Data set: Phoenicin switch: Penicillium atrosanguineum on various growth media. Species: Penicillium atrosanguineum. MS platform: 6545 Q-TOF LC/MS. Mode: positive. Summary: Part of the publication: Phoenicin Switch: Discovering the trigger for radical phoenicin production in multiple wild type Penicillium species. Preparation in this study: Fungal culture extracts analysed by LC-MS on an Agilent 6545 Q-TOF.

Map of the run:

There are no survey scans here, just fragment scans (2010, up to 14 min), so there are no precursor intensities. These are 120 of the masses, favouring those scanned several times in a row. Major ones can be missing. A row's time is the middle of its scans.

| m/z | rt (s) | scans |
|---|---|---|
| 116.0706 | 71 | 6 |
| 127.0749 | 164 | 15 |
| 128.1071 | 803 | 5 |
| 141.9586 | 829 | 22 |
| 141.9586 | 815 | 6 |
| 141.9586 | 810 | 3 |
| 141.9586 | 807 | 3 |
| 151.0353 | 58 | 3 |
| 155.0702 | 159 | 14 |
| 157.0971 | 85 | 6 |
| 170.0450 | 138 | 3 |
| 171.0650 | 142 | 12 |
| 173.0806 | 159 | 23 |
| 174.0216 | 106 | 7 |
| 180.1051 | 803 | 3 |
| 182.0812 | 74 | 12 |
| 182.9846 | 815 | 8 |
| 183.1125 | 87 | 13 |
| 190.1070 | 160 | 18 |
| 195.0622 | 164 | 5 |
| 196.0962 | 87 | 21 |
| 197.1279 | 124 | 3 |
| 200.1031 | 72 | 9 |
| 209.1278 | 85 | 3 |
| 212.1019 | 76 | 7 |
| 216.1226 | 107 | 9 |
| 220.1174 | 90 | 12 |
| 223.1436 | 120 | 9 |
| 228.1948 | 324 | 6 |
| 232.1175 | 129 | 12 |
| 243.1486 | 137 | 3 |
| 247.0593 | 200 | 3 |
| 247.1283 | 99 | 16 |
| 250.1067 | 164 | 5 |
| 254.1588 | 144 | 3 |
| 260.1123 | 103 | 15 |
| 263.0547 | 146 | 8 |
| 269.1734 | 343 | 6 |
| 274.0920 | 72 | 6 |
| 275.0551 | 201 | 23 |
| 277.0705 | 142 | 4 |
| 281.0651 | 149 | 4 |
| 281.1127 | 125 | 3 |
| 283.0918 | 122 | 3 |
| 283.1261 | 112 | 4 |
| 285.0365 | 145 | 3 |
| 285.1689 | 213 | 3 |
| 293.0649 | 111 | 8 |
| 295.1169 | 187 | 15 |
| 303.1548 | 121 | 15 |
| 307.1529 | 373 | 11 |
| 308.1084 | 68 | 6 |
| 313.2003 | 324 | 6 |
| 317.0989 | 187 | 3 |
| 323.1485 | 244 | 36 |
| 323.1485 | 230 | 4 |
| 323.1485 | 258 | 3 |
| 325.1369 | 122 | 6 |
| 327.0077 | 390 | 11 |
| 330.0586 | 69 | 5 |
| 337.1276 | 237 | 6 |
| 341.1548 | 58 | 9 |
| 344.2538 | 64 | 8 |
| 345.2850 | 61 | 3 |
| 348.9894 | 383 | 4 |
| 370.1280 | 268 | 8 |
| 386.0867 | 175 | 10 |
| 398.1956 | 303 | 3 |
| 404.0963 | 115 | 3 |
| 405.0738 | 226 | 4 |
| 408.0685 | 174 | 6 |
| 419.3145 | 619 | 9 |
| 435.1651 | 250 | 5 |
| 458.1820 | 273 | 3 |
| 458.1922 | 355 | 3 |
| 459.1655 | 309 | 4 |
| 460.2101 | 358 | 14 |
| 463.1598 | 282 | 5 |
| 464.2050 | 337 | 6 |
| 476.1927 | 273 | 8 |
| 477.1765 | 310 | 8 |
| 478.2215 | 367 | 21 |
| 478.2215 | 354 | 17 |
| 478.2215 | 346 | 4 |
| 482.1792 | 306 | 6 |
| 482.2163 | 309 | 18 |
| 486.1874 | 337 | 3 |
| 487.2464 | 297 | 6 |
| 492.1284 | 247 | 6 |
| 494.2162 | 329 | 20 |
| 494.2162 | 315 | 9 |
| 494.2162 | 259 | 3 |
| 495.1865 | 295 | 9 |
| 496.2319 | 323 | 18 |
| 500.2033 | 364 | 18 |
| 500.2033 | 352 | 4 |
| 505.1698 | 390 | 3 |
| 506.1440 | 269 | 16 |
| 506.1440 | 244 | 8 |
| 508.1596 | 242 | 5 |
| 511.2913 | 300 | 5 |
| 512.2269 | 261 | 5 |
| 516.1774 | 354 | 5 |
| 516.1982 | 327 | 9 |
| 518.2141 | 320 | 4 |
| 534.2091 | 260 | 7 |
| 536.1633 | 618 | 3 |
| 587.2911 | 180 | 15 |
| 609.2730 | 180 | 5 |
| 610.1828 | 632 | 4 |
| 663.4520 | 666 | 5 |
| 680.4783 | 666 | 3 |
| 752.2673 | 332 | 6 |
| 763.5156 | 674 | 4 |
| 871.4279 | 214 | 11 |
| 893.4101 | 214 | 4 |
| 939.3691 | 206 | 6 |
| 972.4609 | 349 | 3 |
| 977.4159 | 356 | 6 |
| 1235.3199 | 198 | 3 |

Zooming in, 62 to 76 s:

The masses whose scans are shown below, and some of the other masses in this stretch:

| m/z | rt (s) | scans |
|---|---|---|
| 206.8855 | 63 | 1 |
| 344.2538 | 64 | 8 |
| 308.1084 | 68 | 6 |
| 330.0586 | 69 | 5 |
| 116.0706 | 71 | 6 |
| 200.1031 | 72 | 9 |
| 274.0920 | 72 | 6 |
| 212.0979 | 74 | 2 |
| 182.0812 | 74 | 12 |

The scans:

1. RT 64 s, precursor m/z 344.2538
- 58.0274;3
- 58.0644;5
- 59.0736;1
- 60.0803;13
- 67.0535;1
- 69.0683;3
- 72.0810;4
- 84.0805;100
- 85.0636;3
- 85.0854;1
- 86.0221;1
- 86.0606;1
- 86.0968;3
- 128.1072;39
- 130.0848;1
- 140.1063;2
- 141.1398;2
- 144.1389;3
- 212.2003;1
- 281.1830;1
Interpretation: Candidate ion formulas, none certain: C17H34N3O4+, score 0.37. Low-mass fragments fit 128.1072 C7H14NO+, 84.0805 C5H10N+, 60.0803 C3H10N+, 58.0644 C3H8N+.

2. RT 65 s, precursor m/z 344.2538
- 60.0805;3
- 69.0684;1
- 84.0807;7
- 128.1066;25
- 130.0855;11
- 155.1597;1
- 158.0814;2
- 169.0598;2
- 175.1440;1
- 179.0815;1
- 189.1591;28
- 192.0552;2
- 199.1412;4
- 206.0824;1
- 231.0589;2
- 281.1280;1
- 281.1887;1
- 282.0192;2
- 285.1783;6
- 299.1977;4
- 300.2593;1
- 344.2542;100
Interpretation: Tentative composition C17H34N3O4+.
Annotated peaks:
- 60.0805 = C3H10N+
- 84.0807 = C5H10N+
- 128.1066 = C7H14NO+
- 130.0855 = C6H12NO2+
- 158.0814 = C7H12NO3+
- 169.0598 = C7H9N2O3+
- 189.1591 = C9H21N2O2+
- 299.1977 = C15H27N2O4+ loss of C2H7N
- 344.2542 = C17H34N3O4+ precursor

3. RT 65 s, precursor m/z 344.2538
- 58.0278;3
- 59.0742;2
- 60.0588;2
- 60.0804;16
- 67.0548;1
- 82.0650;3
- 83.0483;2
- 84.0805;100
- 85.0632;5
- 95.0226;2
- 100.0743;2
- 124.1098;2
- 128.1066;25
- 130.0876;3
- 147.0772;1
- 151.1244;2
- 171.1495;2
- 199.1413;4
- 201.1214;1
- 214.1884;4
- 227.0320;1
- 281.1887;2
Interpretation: Candidate ion formulas, none certain: C17H34N3O4+, score 0.24. Low-mass fragments fit 84.0805 C5H10N+, 60.0804 C3H10N+.

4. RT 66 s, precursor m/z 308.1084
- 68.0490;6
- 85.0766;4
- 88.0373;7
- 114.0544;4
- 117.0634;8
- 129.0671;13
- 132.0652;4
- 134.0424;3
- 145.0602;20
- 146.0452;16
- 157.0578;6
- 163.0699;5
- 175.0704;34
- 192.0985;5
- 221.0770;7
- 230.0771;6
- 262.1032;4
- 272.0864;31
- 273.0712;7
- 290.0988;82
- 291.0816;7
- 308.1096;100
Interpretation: [M+H]+ of C10H17N3O8, probably Aspergillomarasmine A, NC(CNC(CNC(CC(=O)O)C(=O)O)C(=O)O)C(=O)O.
Structure candidates for C10H17N3O8 [M+H]+, most likely first:
- Aspergillomarasmine A, NC(CNC(CNC(CC(=O)O)C(=O)O)C(=O)O)C(=O)O: 72%
- not listed: 28%
Annotated peaks:
- 68.0490 = C4H6N+
- 85.0766 = C4H9N2+
- 114.0544 = C5H8NO2+
- 132.0652 = C5H10NO3+
- 145.0602 = C5H9N2O3+
- 146.0452 = C5H8NO4+
- 175.0704 = C6H11N2O4+
- 192.0985 = C6H14N3O4+
- 221.0770 = C7H13N2O6+ loss of C3H5NO2
- 230.0771 = C8H12N3O5+ loss of C2H6O3
- 262.1032 = C9H16N3O6+ loss of CH2O2
- 272.0864 = C10H14N3O6+ loss of 2 H2O
- 273.0712 = C10H13N2O7+ loss of H2O + NH3
- 290.0988 = C10H16N3O7+ loss of H2O
- 291.0816 = C10H15N2O8+ loss of NH3
- 308.1096 = C10H18N3O8+ precursor

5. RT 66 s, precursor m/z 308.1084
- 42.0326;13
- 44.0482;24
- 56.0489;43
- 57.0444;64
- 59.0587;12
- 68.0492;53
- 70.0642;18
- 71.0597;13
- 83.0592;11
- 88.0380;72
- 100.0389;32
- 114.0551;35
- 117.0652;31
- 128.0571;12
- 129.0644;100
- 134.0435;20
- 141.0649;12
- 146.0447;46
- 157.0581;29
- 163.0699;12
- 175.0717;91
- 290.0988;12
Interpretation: The ion is C10H18N3O8+. Likely class: Carboxylic acids and derivatives.
Annotated peaks:
- 56.0489 = C3H6N+
- 57.0444 = C2H5N2+
- 68.0492 = C4H6N+
- 70.0642 = C4H8N+
- 71.0597 = C3H7N2+
- 83.0592 = C4H7N2+
- 100.0389 = C4H6NO2+
- 114.0551 = C5H8NO2+
- 117.0652 = C4H9N2O2+
- 134.0435 = C4H8NO4+
- 141.0649 = C6H9N2O2+
- 146.0447 = C5H8NO4+
- 175.0717 = C6H11N2O4+
- 290.0988 = C10H16N3O7+ loss of H2O

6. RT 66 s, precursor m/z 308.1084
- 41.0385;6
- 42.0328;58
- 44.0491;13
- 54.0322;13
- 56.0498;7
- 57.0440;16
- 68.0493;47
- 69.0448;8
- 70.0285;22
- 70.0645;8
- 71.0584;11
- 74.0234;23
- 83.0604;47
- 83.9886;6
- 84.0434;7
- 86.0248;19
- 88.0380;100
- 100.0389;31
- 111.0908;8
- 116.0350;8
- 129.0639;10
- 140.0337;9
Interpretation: Likely formula C10H17N3O8 ([M+H]+, ion C10H18N3O8+).
Structure candidates for C10H17N3O8 [M+H]+, most likely first:
- Aspergillomarasmine A, NC(CNC(CNC(CC(=O)O)C(=O)O)C(=O)O)C(=O)O: 44%
- NC(CNCC(N)C(C(=O)O)C(=O)O)C(C(=O)O)C(=O)O: 4%
- not listed: 52%
Annotated peaks:
- 41.0385 = C3H5+
- 42.0328 = C2H4N+
- 44.0491 = C2H6N+
- 56.0498 = C3H6N+
- 57.0440 = C2H5N2+
- 68.0493 = C4H6N+
- 69.0448 = C3H5N2+
- 70.0285 = C3H4NO+
- 70.0645 = C4H8N+
- 74.0234 = C2H4NO2+
- 83.0604 = C4H7N2+
- 84.0434 = C4H6NO+
- 100.0389 = C4H6NO2+
- 111.0908 = C6H11N2+
- 116.0350 = C4H6NO3+
- 140.0337 = C6H6NO3+

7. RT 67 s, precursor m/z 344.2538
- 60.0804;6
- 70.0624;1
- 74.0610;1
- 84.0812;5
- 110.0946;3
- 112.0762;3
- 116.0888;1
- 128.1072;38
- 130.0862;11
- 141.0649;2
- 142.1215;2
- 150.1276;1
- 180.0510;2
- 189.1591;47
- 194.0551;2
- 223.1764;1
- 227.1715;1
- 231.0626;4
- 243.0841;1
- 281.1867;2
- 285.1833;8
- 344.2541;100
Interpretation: Tentative composition C17H34N3O4+.
Annotated peaks:
- 60.0804 = C3H10N+
- 84.0812 = C5H10N+
- 112.0762 = C6H10NO+
- 128.1072 = C7H14NO+
- 130.0862 = C6H12NO2+
- 141.0649 = C6H9N2O2+
- 189.1591 = C9H21N2O2+
- 281.1867 = C15H25N2O3+
- 344.2541 = C17H34N3O4+ precursor

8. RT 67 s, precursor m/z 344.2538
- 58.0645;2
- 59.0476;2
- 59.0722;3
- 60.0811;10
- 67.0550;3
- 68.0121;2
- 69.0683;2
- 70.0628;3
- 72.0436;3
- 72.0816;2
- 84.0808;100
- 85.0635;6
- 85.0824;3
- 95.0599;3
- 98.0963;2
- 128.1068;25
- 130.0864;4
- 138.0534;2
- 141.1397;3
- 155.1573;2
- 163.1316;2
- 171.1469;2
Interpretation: Candidate ion formulas, none certain: C17H34N3O4+, score 0.33. Low-mass fragments fit 84.0808 C5H10N+, 60.0811 C3H10N+.

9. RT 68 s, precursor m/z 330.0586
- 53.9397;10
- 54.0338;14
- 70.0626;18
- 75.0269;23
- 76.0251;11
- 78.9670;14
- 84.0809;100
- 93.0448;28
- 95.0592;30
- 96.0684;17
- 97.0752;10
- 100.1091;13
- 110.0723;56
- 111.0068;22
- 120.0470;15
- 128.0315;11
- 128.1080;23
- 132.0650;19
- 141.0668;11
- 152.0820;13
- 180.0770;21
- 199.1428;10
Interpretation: Candidate ion formulas, none certain: C10H13N5O6P+, score 0.35. Low-mass fragments fit 132.0650 C5H10NO3+, 111.0068 C5H3O3+, 97.0752 C5H9N2+, 84.0809 C5H10N+, 54.0338 C3H4N+.

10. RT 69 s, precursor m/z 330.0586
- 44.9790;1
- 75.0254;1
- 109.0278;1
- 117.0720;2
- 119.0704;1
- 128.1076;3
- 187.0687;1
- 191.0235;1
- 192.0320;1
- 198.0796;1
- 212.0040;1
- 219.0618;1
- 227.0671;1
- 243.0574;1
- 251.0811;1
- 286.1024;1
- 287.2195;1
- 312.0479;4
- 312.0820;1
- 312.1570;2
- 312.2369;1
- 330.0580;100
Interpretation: Precursor loses H2O to 312.0479. Low-mass fragments fit 128.1076 C7H14NO+, 119.0704 C5H11O3+.

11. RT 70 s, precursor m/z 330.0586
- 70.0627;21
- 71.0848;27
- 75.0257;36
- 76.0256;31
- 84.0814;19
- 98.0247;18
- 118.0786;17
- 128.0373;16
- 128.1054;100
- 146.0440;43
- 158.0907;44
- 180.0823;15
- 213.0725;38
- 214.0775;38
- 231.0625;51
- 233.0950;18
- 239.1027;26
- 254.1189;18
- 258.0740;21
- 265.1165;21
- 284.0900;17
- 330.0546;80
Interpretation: Low-mass fragments fit 84.0814 C5H10N+, 71.0848 C5H11+.

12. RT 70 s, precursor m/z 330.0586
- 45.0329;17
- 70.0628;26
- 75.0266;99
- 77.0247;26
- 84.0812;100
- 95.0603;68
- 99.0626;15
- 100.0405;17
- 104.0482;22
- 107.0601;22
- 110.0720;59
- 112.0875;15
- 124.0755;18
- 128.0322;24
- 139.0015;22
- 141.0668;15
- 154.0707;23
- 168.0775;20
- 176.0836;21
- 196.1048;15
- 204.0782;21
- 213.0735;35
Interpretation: Low-mass fragments fit 107.0601 C6H7N2+, 95.0603 C5H7N2+, 84.0812 C5H10N+, 45.0329 C2H5O+.

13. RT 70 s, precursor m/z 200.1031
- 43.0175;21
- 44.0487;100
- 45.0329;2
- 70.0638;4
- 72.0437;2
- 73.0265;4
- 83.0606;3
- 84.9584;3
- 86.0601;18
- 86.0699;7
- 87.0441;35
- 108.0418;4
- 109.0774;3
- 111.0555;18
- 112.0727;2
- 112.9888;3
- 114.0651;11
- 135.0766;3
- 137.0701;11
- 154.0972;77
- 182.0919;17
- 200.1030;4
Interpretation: Tentative composition C8H14N3O3+.
Annotated peaks:
- 43.0175 = C2H3O+
- 44.0487 = C2H6N+
- 86.0601 = C4H8NO+
- 87.0441 = C4H7O2+
- 111.0555 = C5H7N2O+ loss of C3H7NO2
- 114.0651 = C4H8N3O+ loss of C4H6O2
- 137.0701 = C7H9N2O+ loss of CH5NO2
- 154.0972 = C7H12N3O+ loss of CH2O2
- 182.0919 = C8H12N3O2+ loss of H2O
- 200.1030 = C8H14N3O3+ precursor

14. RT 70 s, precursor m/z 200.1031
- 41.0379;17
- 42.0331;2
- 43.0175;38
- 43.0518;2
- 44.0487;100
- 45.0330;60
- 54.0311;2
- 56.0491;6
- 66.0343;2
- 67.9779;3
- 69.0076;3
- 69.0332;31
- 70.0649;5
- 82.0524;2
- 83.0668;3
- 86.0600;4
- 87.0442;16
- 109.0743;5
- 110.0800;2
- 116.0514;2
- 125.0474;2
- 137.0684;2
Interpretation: Tentative composition C8H14N3O3+. This scan alone may not settle the call.
Annotated peaks:
- 41.0379 = C3H5+
- 43.0175 = C2H3O+
- 44.0487 = C2H6N+
- 45.0330 = C2H5O+
- 56.0491 = C3H6N+
- 69.0332 = C4H5O+
- 70.0649 = C4H8N+
- 87.0442 = C4H7O2+

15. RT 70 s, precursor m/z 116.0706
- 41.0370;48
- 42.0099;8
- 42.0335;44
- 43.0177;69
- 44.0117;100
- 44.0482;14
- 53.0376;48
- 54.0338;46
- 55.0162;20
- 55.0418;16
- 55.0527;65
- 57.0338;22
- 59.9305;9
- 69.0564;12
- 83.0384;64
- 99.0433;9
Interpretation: Likely formula C5H9NO2 ([M+H]+, ion C5H10NO2+).

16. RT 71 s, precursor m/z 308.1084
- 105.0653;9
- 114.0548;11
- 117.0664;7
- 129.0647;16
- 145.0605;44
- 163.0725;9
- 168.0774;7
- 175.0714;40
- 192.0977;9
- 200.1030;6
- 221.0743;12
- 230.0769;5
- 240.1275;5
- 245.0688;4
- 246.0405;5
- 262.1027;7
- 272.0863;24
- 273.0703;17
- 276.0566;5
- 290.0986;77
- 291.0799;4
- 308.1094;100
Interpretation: [M+H]+ of C10H17N3O8, probably Aspergillomarasmine A, NC(CNC(CNC(CC(=O)O)C(=O)O)C(=O)O)C(=O)O.
Structure candidates for C10H17N3O8 [M+H]+, most likely first:
- Aspergillomarasmine A, NC(CNC(CNC(CC(=O)O)C(=O)O)C(=O)O)C(=O)O: 71%
- not listed: 29%
Annotated peaks:
- 105.0653 = C3H9N2O2+
- 114.0548 = C5H8NO2+
- 117.0664 = C4H9N2O2+
- 129.0647 = C5H9N2O2+
- 145.0605 = C5H9N2O3+
- 168.0774 = C7H10N3O2+
- 175.0714 = C6H11N2O4+
- 192.0977 = C6H14N3O4+
- 200.1030 = C8H14N3O3+
- 230.0769 = C8H12N3O5+ loss of C2H6O3
- 262.1027 = C9H16N3O6+ loss of CH2O2
- 272.0863 = C10H14N3O6+ loss of 2 H2O
- 273.0703 = C10H13N2O7+ loss of H2O + NH3
- 290.0986 = C10H16N3O7+ loss of H2O
- 291.0799 = C10H15N2O8+ loss of NH3
- 308.1094 = C10H18N3O8+ precursor

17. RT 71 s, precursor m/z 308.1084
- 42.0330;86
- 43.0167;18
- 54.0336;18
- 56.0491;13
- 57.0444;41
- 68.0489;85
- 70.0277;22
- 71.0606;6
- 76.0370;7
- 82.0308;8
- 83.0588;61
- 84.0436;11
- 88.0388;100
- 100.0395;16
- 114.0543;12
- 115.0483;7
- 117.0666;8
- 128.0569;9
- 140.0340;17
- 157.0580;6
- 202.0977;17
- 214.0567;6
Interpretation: Likely formula C10H17N3O8 ([M+H]+, ion C10H18N3O8+).
Structure candidates for C10H17N3O8 [M+H]+, most likely first:
- Aspergillomarasmine A, NC(CNC(CNC(CC(=O)O)C(=O)O)C(=O)O)C(=O)O: 44%
- NC(CNCC(N)C(C(=O)O)C(=O)O)C(C(=O)O)C(=O)O: 4%
- not listed: 52%
Annotated peaks:
- 42.0330 = C2H4N+
- 54.0336 = C3H4N+
- 56.0491 = C3H6N+
- 57.0444 = C2H5N2+
- 68.0489 = C4H6N+
- 70.0277 = C3H4NO+
- 71.0606 = C3H7N2+
- 84.0436 = C4H6NO+
- 88.0388 = C3H6NO2+
- 100.0395 = C4H6NO2+
- 114.0543 = C5H8NO2+
- 117.0666 = C4H9N2O2+
- 140.0340 = C6H6NO3+
- 214.0567 = C5H12NO8+ loss of C5H6N2

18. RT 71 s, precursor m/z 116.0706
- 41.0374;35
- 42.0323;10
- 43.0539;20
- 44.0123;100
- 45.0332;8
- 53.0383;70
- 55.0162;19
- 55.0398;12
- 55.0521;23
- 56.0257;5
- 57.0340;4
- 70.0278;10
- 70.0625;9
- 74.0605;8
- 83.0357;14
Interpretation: Likely formula C5H9NO2 ([M+H]+, ion C5H10NO2+).
Annotated peaks:
- 41.0374 = C3H5+ loss of C2H5NO2
- 43.0539 = C3H7+ loss of C2H3NO2
- 44.0123 = CH2NO+ loss of C4H8O
- 45.0332 = C2H5O+ loss of C3H5NO
- 53.0383 = C4H5+ loss of CH5NO2
- 57.0340 = C3H5O+ loss of C2H5NO
- 70.0278 = C3H4NO+ loss of C2H6O
- 74.0605 = C3H8NO+ loss of C2H2O

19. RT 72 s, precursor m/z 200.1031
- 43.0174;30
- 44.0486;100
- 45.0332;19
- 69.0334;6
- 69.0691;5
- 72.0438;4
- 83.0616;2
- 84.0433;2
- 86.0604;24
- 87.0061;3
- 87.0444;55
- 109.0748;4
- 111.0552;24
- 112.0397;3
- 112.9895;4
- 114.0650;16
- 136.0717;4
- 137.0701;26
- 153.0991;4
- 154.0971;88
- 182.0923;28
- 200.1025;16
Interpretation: Tentative composition C8H14N3O3+.
Annotated peaks:
- 43.0174 = C2H3O+
- 44.0486 = C2H6N+
- 45.0332 = C2H5O+
- 69.0334 = C4H5O+
- 69.0691 = C5H9+
- 86.0604 = C4H8NO+
- 87.0444 = C4H7O2+
- 109.0748 = C6H9N2+ loss of C2H5NO3
- 111.0552 = C5H7N2O+ loss of C3H7NO2
- 114.0650 = C4H8N3O+ loss of C4H6O2
- 137.0701 = C7H9N2O+ loss of CH5NO2
- 154.0971 = C7H12N3O+ loss of CH2O2
- 182.0923 = C8H12N3O2+ loss of H2O
- 200.1025 = C8H14N3O3+ precursor

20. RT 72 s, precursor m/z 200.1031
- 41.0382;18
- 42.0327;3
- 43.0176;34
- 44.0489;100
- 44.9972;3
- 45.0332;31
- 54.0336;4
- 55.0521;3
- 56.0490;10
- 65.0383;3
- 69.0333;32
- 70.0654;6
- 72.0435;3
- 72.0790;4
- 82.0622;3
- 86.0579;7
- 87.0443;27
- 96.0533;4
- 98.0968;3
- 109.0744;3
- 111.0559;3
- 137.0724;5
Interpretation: Tentative composition C8H14N3O3+. This scan alone may not settle the call.
Annotated peaks:
- 41.0382 = C3H5+
- 43.0176 = C2H3O+
- 44.0489 = C2H6N+
- 45.0332 = C2H5O+
- 56.0490 = C3H6N+
- 69.0333 = C4H5O+
- 70.0654 = C4H8N+
- 87.0443 = C4H7O2+

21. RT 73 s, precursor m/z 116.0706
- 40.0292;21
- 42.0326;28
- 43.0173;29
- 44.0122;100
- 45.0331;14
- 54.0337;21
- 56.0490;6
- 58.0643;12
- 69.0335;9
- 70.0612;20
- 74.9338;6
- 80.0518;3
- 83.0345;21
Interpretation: Likely formula C5H9NO2 ([M+H]+, ion C5H10NO2+).
Annotated peaks:
- 43.0173 = C2H3O+ loss of C3H7NO
- 44.0122 = CH2NO+ loss of C4H8O
- 45.0331 = C2H5O+ loss of C3H5NO
- 54.0337 = C3H4N+ loss of C2H6O2
- 56.0490 = C3H6N+ loss of C2H4O2
- 58.0643 = C3H8N+ loss of C2H2O2
- 69.0335 = C4H5O+ loss of CH5NO

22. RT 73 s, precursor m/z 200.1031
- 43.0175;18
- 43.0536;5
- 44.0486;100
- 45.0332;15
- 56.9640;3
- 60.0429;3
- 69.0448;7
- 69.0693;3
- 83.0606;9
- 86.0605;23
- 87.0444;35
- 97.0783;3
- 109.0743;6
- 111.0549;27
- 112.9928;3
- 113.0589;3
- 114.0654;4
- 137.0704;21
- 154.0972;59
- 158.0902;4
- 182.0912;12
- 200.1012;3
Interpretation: Tentative composition C8H14N3O3+.
Annotated peaks:
- 43.0175 = C2H3O+
- 43.0536 = C3H7+
- 44.0486 = C2H6N+
- 45.0332 = C2H5O+
- 69.0448 = C3H5N2+
- 83.0606 = C4H7N2+
- 86.0605 = C4H8NO+
- 87.0444 = C4H7O2+
- 111.0549 = C5H7N2O+ loss of C3H7NO2
- 114.0654 = C4H8N3O+ loss of C4H6O2
- 137.0704 = C7H9N2O+ loss of CH5NO2
- 154.0972 = C7H12N3O+ loss of CH2O2
- 182.0912 = C8H12N3O2+ loss of H2O
- 200.1012 = C8H14N3O3+ precursor

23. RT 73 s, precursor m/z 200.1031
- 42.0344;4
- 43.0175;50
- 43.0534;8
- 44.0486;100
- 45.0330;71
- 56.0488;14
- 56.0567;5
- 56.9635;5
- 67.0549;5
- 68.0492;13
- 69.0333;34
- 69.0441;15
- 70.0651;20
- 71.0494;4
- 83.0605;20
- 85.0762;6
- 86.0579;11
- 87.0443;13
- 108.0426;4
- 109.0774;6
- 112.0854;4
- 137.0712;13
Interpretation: Tentative composition C8H14N3O3+. This scan alone may not settle the call.
Annotated peaks:
- 43.0175 = C2H3O+
- 43.0534 = C3H7+
- 44.0486 = C2H6N+
- 45.0330 = C2H5O+
- 56.0488 = C3H6N+
- 67.0549 = C5H7+
- 68.0492 = C4H6N+
- 69.0333 = C4H5O+
- 69.0441 = C3H5N2+
- 70.0651 = C4H8N+
- 83.0605 = C4H7N2+
- 85.0762 = C4H9N2+
- 87.0443 = C4H7O2+
- 137.0712 = C7H9N2O+ loss of CH5NO2

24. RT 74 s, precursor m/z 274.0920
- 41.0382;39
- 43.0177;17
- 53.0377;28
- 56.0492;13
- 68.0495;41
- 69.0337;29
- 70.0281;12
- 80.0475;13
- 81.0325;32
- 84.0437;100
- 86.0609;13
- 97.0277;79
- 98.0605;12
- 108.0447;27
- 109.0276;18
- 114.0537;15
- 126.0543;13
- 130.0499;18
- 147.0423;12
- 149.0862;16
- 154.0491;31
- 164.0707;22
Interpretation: The ion is C11H16NO7+. This scan alone may not settle the call.
Structure candidates for C11H17NO8 [M+H-H2O]+, most likely first:
- N-Fructosyl pyroglutamate, O=C(O)C1CCC(=O)N1CC1(O)OC(CO)C(O)C1O: 11%
- O=C(O)C1CCC(=O)N1CC1(O)OCC(O)C(O)C1O: 6%
- O=C(CN1C(=O)CCC1C(=O)O)C(O)C(O)C(O)CO: 4%
- not listed: 79%
Annotated peaks:
- 41.0382 = C3H5+
- 43.0177 = C2H3O+
- 53.0377 = C4H5+
- 56.0492 = C3H6N+
- 68.0495 = C4H6N+
- 69.0337 = C4H5O+
- 70.0281 = C3H4NO+
- 81.0325 = C5H5O+
- 84.0437 = C4H6NO+
- 86.0609 = C4H8NO+
- 97.0277 = C5H5O2+
- 98.0605 = C5H8NO+
- 108.0447 = C6H6NO+
- 109.0276 = C6H5O2+
- 114.0537 = C5H8NO2+
- 126.0543 = C6H8NO2+
- 130.0499 = C5H8NO3+
- 154.0491 = C7H8NO3+
- 164.0707 = C9H10NO2+

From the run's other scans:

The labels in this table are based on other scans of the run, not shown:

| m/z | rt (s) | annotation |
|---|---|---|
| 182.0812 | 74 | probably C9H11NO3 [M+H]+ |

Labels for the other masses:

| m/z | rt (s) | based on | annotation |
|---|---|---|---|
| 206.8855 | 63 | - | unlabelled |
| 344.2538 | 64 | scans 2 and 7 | tentatively C17H34N3O4+ |
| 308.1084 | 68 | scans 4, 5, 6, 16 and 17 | likely Aspergillomarasmine A, C10H17N3O8 [M+H]+ |
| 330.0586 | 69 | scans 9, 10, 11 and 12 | unlabelled |
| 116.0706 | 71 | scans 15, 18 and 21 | probably C5H9NO2 [M+H]+ |
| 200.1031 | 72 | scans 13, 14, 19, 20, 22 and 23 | tentatively C8H14N3O3+ |
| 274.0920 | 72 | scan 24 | probably C11H16NO7+ |
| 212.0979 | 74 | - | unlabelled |